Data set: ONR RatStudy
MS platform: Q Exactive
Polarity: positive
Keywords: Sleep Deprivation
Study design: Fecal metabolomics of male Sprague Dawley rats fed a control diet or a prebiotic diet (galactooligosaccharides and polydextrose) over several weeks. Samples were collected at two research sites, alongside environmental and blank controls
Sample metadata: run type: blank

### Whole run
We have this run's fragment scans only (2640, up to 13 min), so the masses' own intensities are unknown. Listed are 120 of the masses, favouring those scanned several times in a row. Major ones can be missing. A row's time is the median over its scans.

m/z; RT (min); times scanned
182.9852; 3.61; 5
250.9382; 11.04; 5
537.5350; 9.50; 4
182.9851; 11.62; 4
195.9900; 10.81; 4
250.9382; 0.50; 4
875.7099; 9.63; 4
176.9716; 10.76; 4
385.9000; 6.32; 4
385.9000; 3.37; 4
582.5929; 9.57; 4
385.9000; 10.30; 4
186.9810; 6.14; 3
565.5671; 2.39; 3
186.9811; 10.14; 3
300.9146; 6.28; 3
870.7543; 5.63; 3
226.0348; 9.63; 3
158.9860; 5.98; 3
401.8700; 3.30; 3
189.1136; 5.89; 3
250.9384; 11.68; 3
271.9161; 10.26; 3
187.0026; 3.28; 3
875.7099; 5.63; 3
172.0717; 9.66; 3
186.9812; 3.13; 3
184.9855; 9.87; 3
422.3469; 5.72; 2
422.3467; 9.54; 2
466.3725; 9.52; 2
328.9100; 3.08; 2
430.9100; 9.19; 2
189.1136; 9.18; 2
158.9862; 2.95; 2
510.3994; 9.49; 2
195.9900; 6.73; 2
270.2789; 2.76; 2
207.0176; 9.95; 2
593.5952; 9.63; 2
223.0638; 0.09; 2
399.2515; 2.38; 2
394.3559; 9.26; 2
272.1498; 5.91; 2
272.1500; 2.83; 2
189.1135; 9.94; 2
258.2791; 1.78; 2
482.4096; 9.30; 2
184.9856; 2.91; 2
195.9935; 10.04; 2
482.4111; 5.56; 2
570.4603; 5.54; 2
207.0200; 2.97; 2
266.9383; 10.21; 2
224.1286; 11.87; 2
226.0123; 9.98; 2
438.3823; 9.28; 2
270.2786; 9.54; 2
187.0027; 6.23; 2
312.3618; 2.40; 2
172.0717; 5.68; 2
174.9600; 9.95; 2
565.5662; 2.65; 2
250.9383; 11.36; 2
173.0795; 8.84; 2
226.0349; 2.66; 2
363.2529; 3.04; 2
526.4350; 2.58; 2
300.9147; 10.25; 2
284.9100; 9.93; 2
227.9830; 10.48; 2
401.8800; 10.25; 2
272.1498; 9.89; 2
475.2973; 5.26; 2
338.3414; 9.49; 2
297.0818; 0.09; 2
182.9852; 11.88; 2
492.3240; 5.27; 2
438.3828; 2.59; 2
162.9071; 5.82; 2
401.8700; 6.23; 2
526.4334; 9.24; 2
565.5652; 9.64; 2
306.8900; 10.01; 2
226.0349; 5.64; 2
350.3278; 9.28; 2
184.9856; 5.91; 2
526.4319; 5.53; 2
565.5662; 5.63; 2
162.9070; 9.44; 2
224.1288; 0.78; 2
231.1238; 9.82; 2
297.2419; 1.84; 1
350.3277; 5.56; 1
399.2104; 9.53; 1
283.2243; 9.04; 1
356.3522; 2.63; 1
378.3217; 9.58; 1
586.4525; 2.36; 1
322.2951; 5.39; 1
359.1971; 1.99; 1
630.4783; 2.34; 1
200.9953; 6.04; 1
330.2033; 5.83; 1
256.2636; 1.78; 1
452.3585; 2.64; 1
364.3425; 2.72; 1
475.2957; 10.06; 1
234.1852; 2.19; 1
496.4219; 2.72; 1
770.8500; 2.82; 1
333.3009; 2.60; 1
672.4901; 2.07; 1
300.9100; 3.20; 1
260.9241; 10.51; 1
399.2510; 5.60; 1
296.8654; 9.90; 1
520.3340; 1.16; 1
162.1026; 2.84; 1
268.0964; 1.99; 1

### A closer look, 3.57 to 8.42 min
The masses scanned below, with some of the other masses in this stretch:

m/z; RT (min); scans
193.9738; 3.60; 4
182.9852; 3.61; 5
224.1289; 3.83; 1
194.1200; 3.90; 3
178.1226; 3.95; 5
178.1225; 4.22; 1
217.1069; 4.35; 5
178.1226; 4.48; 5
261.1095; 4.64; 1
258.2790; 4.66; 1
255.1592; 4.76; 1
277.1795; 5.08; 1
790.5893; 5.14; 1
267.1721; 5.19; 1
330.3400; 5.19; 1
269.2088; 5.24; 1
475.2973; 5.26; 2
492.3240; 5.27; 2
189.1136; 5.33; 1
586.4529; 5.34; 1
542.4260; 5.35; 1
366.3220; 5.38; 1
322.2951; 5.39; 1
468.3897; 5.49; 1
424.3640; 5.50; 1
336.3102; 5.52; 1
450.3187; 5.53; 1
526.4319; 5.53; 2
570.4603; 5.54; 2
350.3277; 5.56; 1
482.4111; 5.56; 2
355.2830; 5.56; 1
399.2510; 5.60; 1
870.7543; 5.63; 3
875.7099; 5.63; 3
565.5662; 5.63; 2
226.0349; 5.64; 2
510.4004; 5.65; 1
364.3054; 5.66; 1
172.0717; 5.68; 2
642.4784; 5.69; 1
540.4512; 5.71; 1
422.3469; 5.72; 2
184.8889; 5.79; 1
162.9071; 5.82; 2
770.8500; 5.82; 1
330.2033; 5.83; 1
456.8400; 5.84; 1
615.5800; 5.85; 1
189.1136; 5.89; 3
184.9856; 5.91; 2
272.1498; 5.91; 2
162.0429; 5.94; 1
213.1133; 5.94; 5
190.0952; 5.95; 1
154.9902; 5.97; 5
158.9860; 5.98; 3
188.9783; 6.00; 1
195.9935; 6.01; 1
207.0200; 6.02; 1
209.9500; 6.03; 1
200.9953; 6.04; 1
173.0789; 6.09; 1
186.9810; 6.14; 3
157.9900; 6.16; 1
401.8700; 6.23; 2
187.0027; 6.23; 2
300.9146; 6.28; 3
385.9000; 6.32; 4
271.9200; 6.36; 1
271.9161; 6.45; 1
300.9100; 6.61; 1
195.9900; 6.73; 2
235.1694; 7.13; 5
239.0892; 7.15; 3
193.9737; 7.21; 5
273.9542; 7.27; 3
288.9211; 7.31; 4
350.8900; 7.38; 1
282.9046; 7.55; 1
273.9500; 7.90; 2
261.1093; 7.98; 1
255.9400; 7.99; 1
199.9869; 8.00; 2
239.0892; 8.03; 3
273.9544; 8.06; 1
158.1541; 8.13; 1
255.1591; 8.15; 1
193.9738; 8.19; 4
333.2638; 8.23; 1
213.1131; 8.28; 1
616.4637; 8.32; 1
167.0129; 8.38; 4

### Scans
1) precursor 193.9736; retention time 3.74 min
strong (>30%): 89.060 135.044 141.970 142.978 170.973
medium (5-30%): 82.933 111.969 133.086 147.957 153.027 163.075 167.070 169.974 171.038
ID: Likely inorganic or metal-containing ion. This scan alone may not settle the call. (p = 0.78)

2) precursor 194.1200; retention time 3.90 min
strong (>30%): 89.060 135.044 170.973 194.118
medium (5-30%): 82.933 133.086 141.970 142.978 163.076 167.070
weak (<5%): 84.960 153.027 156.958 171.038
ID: Composition C11H16NO2+; not identified further. (p = 0.92).
Peaks: 194.118 C11H16NO2+ (precursor) | 163.076 C10H11O2+ | 135.044 C8H7O2+

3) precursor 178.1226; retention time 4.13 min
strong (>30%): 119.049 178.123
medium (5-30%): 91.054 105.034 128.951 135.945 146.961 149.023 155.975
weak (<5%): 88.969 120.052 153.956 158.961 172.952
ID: Composition C11H16NO+; not identified further. (p = 0.99).
Peaks: 178.123 C11H16NO+ (precursor) | 119.049 C8H7O+ | 105.034 C7H5O+ | 91.054 C7H7+

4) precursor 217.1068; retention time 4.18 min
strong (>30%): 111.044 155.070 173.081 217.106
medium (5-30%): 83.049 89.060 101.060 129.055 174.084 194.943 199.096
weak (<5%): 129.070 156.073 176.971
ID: Composition C10H17O5+; not identified further. (p = 0.99).
Peaks: 217.106 C10H17O5+ (precursor) | 199.096 C10H15O4+ | 173.081 C8H13O4+ | 155.070 C8H11O3+ | 129.055 C6H9O3+ | 111.044 C6H7O2+ | 101.060 C5H9O2+ | 89.060 C4H9O2+ | 83.049 C5H7O+

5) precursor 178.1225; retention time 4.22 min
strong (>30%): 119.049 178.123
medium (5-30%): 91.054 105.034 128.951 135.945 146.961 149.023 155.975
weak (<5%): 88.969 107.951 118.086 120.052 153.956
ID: Composition C11H16NO+; not identified further. (p = 0.99).
Peaks: 178.123 C11H16NO+ (precursor) | 119.049 C8H7O+ | 105.034 C7H5O+ | 91.054 C7H7+

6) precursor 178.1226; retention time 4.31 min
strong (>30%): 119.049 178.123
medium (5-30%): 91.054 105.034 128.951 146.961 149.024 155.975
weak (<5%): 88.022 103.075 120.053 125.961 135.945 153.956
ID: Composition C11H16NO+; not identified further. (p = 0.99).
Peaks: 178.123 C11H16NO+ (precursor) | 119.049 C8H7O+ | 105.034 C7H5O+ | 91.054 C7H7+

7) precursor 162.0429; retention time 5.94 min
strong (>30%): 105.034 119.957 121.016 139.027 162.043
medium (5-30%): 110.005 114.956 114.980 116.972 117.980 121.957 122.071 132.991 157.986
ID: Formula: undetermined. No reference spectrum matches.

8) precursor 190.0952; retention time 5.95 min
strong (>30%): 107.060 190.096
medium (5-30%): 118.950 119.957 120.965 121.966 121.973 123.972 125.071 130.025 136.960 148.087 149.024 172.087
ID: Formula: undetermined. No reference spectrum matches.

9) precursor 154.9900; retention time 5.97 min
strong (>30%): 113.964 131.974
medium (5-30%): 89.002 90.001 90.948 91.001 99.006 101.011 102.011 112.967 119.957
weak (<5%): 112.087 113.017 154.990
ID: Probably not a sample metabolite as such: iron adduct ion, FeC4H7N2O+. This scan alone may not settle the call. (p = 0.91)

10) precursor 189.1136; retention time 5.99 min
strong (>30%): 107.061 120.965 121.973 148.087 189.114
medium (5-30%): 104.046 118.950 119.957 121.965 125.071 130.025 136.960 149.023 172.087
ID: Composition C10H13N4+; not identified further. This scan alone may not settle the call. Some main peaks are unassigned, so the spectrum may be mixed.

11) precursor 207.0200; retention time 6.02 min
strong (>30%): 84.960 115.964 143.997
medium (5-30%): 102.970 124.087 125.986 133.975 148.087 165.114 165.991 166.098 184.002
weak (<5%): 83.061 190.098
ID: Probably not a sample metabolite as such: calcium adduct ion, CaC8H9NO3+. (p = 0.66)

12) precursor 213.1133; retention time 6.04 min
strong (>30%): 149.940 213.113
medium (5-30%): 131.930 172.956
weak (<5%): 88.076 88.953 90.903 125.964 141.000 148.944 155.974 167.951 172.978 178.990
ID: Likely inorganic or metal-containing ion. This scan alone may not settle the call. (p = 0.78)

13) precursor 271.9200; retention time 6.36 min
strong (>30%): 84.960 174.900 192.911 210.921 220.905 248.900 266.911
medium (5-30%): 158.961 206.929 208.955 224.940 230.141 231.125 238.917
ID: Likely inorganic or metal-containing ion. (p = 0.80)

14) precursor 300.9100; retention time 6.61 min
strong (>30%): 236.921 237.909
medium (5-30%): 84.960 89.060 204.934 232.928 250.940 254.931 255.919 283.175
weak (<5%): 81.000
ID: Likely inorganic or metal-containing ion. (p = 0.80)

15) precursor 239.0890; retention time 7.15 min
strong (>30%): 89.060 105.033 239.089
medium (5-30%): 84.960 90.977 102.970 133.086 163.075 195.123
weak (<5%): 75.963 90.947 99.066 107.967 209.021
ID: [M+Na]+ of C10H16O5; best candidate, uncertain: Lactone G (AA-DEG), O=C1CCCCC(=O)OCCOCCO1. Another ion of the same compound would help confirm this. (p = 0.58).
Peaks: 239.089 C10H16NaO5+ (precursor) | 163.075 C10H11O2+ | 133.086 C6H13O3+ | 105.033 C7H5O+ | 89.060 C4H9O2+

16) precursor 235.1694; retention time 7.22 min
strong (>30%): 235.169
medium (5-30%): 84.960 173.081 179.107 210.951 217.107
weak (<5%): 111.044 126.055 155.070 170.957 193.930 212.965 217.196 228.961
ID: Tentative composition C15H23O2+.

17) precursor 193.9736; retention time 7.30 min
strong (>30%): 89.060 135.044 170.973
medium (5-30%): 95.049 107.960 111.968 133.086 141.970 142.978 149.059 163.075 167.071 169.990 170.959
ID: Formula: undetermined. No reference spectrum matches.

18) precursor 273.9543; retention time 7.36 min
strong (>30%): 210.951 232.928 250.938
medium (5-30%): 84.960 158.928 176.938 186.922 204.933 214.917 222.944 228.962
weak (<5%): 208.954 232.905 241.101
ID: Likely inorganic or metal-containing ion. (p = 0.80)

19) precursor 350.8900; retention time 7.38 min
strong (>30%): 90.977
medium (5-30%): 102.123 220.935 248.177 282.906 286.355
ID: Likely inorganic or metal-containing ion. (p = 0.80)

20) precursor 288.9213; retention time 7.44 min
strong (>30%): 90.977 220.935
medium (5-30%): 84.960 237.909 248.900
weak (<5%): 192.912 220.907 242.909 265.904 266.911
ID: Likely inorganic or metal-containing ion. (p = 0.80)

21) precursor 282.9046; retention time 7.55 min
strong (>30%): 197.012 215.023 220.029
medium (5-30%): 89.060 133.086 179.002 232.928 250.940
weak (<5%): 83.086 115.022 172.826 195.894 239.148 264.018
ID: Formula: undetermined. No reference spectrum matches.

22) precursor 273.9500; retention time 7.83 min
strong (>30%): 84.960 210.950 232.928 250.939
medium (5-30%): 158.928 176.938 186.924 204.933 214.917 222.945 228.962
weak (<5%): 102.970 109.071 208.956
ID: Likely inorganic or metal-containing ion. (p = 0.80)

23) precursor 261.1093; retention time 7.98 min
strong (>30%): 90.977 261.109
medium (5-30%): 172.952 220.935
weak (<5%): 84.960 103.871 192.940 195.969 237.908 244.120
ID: Likely inorganic or metal-containing ion. (p = 0.80)

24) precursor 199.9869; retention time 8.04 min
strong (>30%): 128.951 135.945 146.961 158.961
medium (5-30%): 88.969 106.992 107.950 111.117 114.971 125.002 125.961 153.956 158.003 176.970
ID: Likely inorganic or metal-containing ion. (p = 0.80)

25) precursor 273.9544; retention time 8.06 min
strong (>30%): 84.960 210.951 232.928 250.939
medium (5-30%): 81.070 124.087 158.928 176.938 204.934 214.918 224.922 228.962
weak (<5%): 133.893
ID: Likely inorganic or metal-containing ion. (p = 0.80)

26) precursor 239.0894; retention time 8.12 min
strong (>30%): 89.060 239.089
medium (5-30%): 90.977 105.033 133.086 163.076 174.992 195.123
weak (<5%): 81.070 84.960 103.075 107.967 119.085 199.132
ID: [M+Na]+ of C10H16O5; best candidate, uncertain: Lactone G (AA-DEG), O=C1CCCCC(=O)OCCOCCO1. Another ion of the same compound would help confirm this. (p = 0.58).
Peaks: 239.089 C10H16NaO5+ (precursor) | 163.076 C10H11O2+ | 133.086 C6H13O3+ | 119.085 C9H11+ | 105.033 C7H5O+ | 103.075 C5H11O2+ | 89.060 C4H9O2+ | 81.070 C6H9+

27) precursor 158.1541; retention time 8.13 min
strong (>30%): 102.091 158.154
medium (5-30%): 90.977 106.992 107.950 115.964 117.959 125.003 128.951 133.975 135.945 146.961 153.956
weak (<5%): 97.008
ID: Tentative composition C9H20NO+.

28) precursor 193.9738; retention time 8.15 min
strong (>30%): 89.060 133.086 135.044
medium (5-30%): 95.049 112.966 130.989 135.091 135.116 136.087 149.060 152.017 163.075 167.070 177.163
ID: Formula: undetermined. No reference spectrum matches.

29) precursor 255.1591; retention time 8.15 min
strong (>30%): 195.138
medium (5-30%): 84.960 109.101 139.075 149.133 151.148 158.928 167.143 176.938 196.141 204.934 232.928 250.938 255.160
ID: Ion C14H23O4+, likely [M+H]+ of C14H22O4; structure open. (p = 0.89).
Peaks: 255.160 C14H23O4+ (precursor) | 195.138 C12H19O2+ | 167.143 C11H19O+ | 151.148 C11H19+ | 149.133 C11H17+ | 139.075 C8H11O2+ | 109.101 C8H13+

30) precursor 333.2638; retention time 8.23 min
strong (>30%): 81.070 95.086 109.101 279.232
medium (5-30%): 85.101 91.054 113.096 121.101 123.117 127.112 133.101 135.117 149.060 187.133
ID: Ion C18H37O5+, likely [M+H]+ of C18H36O5; structure open. (p = 0.98). Likely class: Fatty Acyls.
Candidates for C18H36O5 [M+H]+, with the chance of each: 0.09 9,11,12-trihydroxyoctadecanoic acid, CCCCCCC(O)C(O)CC(O)CCCCCCCC(=O)O | 0.06 10,11,12-trihydroxyoctadecanoic acid, CCCCCCC(O)C(O)C(O)CCCCCCCCC(=O)O | 0.05 9,10,12-trihydroxyoctadecanoic acid, CCCCCCC(O)CC(O)C(O)CCCCCCCC(=O)O | 0.80 none of these
Peaks: 279.232 C18H31O2+ | 187.133 C10H19O3+ | 135.117 C10H15+ | 133.101 C10H13+ | 127.112 C8H15O+ | 123.117 C9H15+ | 121.101 C9H13+ | 113.096 C7H13O+ | 109.101 C8H13+ | 95.086 C7H11+ | 91.054 C7H7+ | 85.101 C6H13+ | 81.070 C6H9+

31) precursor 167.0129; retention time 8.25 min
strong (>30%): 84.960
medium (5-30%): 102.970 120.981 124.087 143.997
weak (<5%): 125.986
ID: Probably not a sample metabolite as such: calcium adduct ion, CaC5H7N2O2+. (p = 0.86)

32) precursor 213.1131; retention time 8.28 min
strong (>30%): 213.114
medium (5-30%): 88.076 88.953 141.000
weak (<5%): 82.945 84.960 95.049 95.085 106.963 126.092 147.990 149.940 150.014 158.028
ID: Tentative composition C12H13N4+. Another ion of the same compound would help confirm this.

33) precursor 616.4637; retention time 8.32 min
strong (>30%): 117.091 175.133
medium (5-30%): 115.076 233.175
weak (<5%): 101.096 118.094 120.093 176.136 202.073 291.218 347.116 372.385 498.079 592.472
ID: [M+NH4]+ of C30H62O11: PPG (10), CC(O)COC(C)COC(C)COC(C)COC(C)COC(C)COC(C)COC(C)COC(C)COC(C)CO, or an isomer much like it. (p = 0.93). Likely class: Organooxygen compounds.
Candidates for C30H62O11 [M+NH4]+, with the chance of each: 0.23 PPG (10), CC(O)COC(C)COC(C)COC(C)COC(C)COC(C)COC(C)COC(C)COC(C)COC(C)CO | 0.10 CC(O)COC(C)COC(C)COC(C)COC(C)COCC(C)OCC(C)OCC(C)OCC(C)OCC(C)O | 0.67 none of these
Peaks: 233.175 C12H25O4+ | 175.133 C9H19O3+ | 117.091 C6H13O2+ | 115.076 C6H11O2+

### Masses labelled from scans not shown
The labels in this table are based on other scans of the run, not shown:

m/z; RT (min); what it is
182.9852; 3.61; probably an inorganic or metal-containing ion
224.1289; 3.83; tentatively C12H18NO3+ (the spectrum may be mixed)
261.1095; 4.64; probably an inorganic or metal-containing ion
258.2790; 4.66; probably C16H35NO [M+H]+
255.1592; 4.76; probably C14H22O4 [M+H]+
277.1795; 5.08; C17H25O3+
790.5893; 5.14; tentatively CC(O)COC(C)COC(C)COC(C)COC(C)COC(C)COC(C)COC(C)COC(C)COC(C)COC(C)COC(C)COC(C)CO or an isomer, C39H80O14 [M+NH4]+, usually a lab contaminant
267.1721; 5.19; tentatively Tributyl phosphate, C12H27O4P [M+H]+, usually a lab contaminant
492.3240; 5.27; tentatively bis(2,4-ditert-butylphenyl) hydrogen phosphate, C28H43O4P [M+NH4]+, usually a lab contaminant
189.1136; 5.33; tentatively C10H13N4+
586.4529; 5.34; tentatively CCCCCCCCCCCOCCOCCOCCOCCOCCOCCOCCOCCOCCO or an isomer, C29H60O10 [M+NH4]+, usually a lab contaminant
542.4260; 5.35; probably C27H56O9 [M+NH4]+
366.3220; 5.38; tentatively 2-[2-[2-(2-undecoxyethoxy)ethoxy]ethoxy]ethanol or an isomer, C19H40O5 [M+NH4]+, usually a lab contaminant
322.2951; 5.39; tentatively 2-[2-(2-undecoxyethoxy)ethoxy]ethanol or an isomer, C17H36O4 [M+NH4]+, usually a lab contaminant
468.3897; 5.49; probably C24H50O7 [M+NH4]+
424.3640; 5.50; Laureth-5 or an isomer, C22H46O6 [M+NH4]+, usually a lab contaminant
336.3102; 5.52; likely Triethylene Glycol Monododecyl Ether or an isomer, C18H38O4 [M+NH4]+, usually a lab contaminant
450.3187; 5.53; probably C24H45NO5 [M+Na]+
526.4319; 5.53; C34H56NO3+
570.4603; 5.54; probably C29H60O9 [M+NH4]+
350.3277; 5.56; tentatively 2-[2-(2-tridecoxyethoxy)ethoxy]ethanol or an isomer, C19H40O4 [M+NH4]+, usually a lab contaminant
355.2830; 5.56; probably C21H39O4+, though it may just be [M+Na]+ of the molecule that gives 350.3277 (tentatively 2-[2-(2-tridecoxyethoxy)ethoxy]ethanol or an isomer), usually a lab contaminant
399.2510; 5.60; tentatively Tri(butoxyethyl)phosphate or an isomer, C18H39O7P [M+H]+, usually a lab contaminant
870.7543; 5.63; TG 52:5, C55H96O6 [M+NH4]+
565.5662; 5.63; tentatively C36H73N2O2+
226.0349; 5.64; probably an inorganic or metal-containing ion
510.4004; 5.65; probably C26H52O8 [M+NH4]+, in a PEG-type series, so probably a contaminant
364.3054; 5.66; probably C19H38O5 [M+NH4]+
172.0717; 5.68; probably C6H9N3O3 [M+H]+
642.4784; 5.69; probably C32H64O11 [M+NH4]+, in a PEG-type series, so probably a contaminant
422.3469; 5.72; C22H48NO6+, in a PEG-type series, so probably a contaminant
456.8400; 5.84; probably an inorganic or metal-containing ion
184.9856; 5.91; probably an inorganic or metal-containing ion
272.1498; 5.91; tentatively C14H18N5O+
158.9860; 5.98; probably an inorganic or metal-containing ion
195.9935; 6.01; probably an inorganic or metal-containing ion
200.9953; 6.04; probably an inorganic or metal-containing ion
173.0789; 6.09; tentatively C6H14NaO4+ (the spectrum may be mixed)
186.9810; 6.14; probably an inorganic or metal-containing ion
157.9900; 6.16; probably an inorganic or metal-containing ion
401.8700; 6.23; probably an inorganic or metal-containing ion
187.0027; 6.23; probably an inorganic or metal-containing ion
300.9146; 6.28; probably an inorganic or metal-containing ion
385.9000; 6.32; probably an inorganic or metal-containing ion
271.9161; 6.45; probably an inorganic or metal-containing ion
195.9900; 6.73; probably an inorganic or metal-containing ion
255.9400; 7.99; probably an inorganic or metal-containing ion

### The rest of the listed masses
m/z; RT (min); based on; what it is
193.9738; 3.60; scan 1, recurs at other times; probably an inorganic or metal-containing ion (perhaps background, or a peak's tail)
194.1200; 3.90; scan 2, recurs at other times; C11H16NO2+ (perhaps background, or a peak's tail)
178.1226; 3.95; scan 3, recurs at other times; C11H16NO+ (perhaps background, or a peak's tail)
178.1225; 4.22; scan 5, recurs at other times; C11H16NO+ (perhaps background, or a peak's tail)
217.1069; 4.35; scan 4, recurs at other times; C10H17O5+ (perhaps background, or a peak's tail)
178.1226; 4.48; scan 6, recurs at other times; C11H16NO+ (perhaps background, or a peak's tail)
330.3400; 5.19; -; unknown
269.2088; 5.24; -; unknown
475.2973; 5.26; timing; probably [M+H]+ of the molecule that gives 492.3240 (C28H43O4P), usually a lab contaminant
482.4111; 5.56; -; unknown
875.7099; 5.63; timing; probably [M+Na]+ of the molecule that gives 870.7543 (TG 52:5)
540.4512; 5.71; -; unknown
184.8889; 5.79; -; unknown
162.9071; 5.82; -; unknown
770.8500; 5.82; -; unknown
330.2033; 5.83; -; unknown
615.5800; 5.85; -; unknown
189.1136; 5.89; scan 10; probably C10H13N4+ (the spectrum may be mixed)
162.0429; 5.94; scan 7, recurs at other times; unknown (perhaps background, or a peak's tail)
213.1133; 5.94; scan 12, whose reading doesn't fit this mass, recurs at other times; unknown (perhaps background, or a peak's tail)
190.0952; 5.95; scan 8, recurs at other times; unknown (perhaps background, or a peak's tail)
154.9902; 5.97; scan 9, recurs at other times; probably an iron adduct ion (perhaps background, or a peak's tail)
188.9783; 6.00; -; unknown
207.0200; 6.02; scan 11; probably a calcium adduct ion
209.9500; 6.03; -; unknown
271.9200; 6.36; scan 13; probably an inorganic or metal-containing ion
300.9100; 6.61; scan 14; probably an inorganic or metal-containing ion
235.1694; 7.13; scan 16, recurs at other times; tentatively C15H23O2+ (perhaps background, or a peak's tail)
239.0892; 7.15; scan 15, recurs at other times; tentatively Lactone G (AA-DEG), C10H16O5 [M+Na]+, usually a lab contaminant (perhaps background, or a peak's tail)
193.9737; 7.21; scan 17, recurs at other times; unknown (perhaps background, or a peak's tail)
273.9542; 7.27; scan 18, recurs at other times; probably an inorganic or metal-containing ion (perhaps background, or a peak's tail)
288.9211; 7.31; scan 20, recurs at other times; probably an inorganic or metal-containing ion (perhaps background, or a peak's tail)
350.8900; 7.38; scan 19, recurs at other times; probably an inorganic or metal-containing ion (perhaps background, or a peak's tail)
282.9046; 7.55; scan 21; unknown
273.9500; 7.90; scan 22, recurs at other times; probably an inorganic or metal-containing ion (perhaps background, or a peak's tail)
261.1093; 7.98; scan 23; probably an inorganic or metal-containing ion
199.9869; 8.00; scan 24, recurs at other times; probably an inorganic or metal-containing ion (perhaps background, or a peak's tail)
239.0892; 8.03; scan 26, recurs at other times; tentatively Lactone G (AA-DEG), C10H16O5 [M+Na]+, usually a lab contaminant (perhaps background, or a peak's tail)
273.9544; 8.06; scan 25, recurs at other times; probably an inorganic or metal-containing ion (perhaps background, or a peak's tail)
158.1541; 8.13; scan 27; tentatively C9H20NO+
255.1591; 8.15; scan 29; probably C14H22O4 [M+H]+
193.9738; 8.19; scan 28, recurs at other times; unknown (perhaps background, or a peak's tail)
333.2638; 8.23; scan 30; probably C18H36O5 [M+H]+
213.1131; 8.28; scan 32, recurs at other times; tentatively C12H13N4+ (perhaps background, or a peak's tail)
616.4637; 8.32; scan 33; PPG (10) or an isomer, C30H62O11 [M+NH4]+, usually a lab contaminant
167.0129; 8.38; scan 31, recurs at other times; probably a calcium adduct ion (perhaps background, or a peak's tail)

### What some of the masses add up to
- At 5.27 min, 2 masses probably come from one molecule, tentatively bis(2,4-ditert-butylphenyl) hydrogen phosphate (C28H43O4P), usually a lab contaminant: 492.3240 [M+NH4]+ and 475.2973 [M+H]+.
- At 5.63 min, 2 masses probably come from one molecule, TG 52:5 (C55H96O6): 870.7543 [M+NH4]+ and 875.7099 [M+Na]+.